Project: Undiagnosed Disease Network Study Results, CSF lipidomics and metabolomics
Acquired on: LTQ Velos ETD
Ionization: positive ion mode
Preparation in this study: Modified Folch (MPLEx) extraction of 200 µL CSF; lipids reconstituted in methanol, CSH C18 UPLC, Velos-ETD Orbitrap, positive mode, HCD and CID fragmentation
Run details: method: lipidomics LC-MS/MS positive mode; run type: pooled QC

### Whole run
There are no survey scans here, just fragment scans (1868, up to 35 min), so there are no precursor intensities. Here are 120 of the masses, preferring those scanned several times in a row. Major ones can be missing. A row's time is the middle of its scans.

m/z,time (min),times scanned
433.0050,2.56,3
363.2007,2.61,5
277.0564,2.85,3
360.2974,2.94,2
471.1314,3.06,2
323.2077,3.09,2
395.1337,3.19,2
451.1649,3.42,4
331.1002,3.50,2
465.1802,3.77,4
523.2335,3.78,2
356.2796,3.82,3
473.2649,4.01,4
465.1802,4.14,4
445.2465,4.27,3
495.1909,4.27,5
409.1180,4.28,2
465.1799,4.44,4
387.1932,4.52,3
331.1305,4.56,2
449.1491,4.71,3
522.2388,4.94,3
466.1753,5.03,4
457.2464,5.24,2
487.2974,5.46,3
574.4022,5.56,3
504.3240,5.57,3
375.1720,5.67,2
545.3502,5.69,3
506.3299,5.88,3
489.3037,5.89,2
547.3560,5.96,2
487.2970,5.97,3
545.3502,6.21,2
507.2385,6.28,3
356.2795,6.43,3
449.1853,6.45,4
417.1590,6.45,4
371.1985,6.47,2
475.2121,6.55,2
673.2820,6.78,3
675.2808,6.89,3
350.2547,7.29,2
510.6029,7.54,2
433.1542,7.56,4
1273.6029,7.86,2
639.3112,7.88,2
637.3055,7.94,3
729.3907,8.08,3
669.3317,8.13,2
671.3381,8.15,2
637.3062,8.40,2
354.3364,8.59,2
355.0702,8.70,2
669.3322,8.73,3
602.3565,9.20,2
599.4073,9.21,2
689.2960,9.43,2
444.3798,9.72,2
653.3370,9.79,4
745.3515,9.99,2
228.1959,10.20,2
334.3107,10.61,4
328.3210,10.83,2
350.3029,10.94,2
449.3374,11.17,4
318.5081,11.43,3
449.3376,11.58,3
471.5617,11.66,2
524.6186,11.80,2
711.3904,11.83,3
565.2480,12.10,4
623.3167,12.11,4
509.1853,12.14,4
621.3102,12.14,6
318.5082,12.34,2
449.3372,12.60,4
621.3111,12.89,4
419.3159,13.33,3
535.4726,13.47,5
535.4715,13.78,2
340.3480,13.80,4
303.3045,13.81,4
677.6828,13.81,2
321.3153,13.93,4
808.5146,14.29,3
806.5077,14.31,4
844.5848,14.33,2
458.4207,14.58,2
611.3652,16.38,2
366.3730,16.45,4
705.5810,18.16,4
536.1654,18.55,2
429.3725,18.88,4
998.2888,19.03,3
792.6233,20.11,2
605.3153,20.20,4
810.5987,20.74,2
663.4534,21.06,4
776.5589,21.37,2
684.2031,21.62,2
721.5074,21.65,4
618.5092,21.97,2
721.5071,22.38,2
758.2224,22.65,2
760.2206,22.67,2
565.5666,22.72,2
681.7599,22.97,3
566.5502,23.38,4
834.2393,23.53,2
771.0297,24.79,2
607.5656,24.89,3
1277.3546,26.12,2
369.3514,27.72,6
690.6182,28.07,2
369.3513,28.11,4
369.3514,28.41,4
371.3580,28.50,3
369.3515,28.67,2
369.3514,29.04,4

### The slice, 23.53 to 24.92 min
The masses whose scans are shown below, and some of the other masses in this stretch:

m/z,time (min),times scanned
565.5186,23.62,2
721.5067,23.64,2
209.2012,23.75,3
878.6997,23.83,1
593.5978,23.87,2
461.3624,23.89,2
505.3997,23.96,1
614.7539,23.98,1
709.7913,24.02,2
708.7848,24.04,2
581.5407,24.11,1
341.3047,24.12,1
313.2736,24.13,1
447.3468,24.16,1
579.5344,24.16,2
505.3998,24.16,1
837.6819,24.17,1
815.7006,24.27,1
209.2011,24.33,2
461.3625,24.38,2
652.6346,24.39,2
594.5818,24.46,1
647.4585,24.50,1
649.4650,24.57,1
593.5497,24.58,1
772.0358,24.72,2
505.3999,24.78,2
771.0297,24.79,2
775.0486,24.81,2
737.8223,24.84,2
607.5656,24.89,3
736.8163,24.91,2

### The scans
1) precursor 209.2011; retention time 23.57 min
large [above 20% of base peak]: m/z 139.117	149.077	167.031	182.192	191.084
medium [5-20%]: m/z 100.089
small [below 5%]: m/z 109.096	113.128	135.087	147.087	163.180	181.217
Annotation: Composition C13H25N2+; not identified further. A better scan would help confirm this. Much of the strong signal is not assigned to this ion.

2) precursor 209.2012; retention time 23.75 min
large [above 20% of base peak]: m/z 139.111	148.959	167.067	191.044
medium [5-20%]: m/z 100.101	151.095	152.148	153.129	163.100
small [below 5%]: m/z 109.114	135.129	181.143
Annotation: Composition C13H25N2+; not identified further. A better scan would help confirm this. Much of the strong signal is not assigned to this ion.

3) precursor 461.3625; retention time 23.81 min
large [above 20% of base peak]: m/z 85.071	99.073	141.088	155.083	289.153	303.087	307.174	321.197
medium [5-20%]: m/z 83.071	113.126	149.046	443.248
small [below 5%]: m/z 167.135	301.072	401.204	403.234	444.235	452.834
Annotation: Composition C29H49O4+; not identified further. A better scan would help confirm this. Much of the strong signal is not assigned to this ion.

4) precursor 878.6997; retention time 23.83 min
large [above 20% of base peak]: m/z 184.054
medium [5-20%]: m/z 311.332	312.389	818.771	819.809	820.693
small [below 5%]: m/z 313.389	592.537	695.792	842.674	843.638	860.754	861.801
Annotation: Ion formula probably C52H97NO7P+. A better scan would help confirm this.

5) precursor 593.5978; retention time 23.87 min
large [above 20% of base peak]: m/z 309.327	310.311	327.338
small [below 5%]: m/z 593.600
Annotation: [M+H]+ of C38H76N2O2; probably CCCCCCCCCCCCCCCCCC(=O)NCCNC(=O)CCCCCCCCCCCCCCCCC or a near isomer.
Annotated peaks:
593.600 precursor
327.338 C20H43N2O+
310.311 C20H40NO+
309.327 C20H41N2+

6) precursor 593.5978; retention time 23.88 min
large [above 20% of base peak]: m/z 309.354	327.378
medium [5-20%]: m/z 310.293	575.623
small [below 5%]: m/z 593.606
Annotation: Ion formula probably C38H77N2O2+. A better scan would help confirm this.

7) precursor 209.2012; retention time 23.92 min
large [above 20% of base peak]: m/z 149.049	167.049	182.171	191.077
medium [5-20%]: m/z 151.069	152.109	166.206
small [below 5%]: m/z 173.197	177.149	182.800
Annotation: Composition C13H25N2+; not identified further. A better scan would help confirm this. Much of the strong signal is not assigned to this ion.

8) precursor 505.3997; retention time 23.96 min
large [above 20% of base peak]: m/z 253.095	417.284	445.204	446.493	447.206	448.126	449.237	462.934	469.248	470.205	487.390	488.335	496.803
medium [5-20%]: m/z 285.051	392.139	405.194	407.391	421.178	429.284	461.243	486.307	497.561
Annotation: Ion formula probably C30H53N2O4+.

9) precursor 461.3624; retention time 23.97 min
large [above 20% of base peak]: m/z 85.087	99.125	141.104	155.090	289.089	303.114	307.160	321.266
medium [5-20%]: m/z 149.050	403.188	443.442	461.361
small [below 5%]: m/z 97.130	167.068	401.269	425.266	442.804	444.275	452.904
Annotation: Composition C29H49O4+; not identified further. A better scan would help confirm this. Much of the strong signal is not assigned to this ion.

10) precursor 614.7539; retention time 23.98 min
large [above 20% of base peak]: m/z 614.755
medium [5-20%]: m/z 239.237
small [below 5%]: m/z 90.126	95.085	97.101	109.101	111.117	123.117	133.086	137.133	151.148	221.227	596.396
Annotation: Small ions: 151.148 C11H19+, 137.133 C10H17+, 133.086 C6H13O3+, 123.117 C9H15+, 111.117 C8H15+, 109.101 C8H13+, 97.101 C7H13+, 95.085 C7H11+.

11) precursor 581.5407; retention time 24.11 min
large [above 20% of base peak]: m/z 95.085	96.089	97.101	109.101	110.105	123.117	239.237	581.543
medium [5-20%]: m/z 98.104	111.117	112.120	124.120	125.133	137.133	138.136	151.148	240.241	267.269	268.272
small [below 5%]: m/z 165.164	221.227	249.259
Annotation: Small ions: 165.164 C12H21+, 151.148 C11H19+, 137.133 C10H17+, 125.133 C9H17+, 123.117 C9H15+, 111.117 C8H15+, 109.101 C8H13+, 97.101 C7H13+, 95.085 C7H11+. Tentative formulas, best first: C39H69N2O+ 0.15.

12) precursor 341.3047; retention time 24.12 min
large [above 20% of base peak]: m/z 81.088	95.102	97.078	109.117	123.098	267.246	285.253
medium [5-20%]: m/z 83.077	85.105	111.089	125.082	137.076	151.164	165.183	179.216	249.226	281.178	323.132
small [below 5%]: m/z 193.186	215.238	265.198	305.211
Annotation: Ion formula probably C21H41O3+. A better scan would help confirm this.

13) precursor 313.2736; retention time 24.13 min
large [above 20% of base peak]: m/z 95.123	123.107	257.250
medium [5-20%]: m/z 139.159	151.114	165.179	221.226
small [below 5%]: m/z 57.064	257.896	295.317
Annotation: Ion formula probably C19H37O3+.

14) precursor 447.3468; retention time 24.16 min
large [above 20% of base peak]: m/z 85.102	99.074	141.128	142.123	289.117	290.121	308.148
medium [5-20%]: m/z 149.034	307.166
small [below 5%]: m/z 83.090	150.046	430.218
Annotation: Ion formula probably C28H47O4+. Much of the strong signal is not assigned to this ion.

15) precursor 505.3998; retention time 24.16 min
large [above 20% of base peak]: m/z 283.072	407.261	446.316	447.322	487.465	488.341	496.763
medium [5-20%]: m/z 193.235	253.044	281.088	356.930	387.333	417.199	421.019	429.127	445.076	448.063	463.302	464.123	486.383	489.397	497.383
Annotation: Ion formula probably C30H53N2O4+. A better scan would help confirm this.

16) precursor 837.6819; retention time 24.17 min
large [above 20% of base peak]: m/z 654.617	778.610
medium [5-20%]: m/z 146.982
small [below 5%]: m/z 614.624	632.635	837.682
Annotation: Probably SM 42:1;O2, C47H95N2O6P, as [M+Na]+.
Annotated peaks:
837.682 precursor
778.610 C44H86NNaO6P+ loss of C3H9N
146.982 C2H5NaO4P+

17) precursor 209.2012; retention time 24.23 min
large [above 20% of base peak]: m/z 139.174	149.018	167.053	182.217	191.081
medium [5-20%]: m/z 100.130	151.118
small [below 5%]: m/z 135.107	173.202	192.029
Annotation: Composition C13H25N2+; not identified further. A better scan would help confirm this. Much of the strong signal is not assigned to this ion.

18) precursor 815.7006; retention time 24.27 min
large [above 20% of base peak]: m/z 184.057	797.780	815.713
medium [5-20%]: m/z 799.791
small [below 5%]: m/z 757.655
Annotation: Ion formula probably C47H96N2O6P+. A better scan would help confirm this. Much of the strong signal is not assigned to this ion.

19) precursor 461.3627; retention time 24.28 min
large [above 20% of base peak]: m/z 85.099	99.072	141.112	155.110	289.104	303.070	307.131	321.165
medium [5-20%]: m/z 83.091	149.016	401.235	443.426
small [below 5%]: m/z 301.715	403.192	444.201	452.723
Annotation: Composition C29H49O4+; not identified further. A better scan would help confirm this. Much of the strong signal is not assigned to this ion.

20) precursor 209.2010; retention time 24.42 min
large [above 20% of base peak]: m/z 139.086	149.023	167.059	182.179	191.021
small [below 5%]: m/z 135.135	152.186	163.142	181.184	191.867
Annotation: Ion formula probably C13H25N2+. A better scan would help confirm this. Much of the strong signal is not assigned to this ion.

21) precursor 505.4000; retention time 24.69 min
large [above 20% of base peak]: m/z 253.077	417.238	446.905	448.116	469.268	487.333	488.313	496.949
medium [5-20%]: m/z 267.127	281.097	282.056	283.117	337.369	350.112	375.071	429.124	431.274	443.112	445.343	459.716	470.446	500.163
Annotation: Ion formula probably C30H53N2O4+. A better scan would help confirm this. Much of the strong signal is not assigned to this ion.

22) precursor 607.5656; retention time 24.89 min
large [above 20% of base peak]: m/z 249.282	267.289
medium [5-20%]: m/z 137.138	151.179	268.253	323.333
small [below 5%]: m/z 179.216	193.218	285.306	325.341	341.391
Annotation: Composition C39H75O4+; not identified further. A better scan would help confirm this.

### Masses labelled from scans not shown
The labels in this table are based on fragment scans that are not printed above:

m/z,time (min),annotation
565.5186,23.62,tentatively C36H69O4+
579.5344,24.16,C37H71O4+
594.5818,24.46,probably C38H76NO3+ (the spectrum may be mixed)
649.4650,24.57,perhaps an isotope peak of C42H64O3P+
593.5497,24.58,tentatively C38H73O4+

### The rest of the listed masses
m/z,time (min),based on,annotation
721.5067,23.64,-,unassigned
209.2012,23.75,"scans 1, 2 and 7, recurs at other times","probably C13H25N2+ (the spectrum may be mixed) (perhaps background, or a peak's tail)"
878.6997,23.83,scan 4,tentatively C52H97NO7P+
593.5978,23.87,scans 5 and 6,"likely CCCCCCCCCCCCCCCCCC(=O)NCCNC(=O)CCCCCCCCCCCCCCCCC or an isomer, C38H76N2O2 [M+H]+, usually a lab contaminant"
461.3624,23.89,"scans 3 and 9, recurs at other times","probably C29H49O4+ (the spectrum may be mixed) (perhaps background, or a peak's tail)"
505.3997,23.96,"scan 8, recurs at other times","tentatively C30H53N2O4+ (perhaps background, or a peak's tail)"
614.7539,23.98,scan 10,unassigned
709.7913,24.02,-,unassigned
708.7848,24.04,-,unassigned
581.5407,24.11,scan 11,unassigned
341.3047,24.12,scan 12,tentatively C21H41O3+
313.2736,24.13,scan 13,tentatively C19H37O3+
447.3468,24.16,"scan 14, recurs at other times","tentatively C28H47O4+ (the spectrum may be mixed) (perhaps background, or a peak's tail)"
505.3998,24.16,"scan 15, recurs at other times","tentatively C30H53N2O4+ (perhaps background, or a peak's tail)"
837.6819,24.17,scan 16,"likely SM 42:1;O2, C47H95N2O6P [M+Na]+"
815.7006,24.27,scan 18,tentatively C47H96N2O6P+ (the spectrum may be mixed)
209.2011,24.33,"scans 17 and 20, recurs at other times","probably C13H25N2+ (the spectrum may be mixed) (perhaps background, or a peak's tail)"
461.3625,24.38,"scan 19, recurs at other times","probably C29H49O4+ (the spectrum may be mixed) (perhaps background, or a peak's tail)"
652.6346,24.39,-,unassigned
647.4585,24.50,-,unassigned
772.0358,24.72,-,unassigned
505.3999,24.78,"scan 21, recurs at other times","tentatively C30H53N2O4+ (the spectrum may be mixed) (perhaps background, or a peak's tail)"
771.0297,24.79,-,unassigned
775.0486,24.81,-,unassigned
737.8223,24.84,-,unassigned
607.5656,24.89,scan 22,probably C39H75O4+
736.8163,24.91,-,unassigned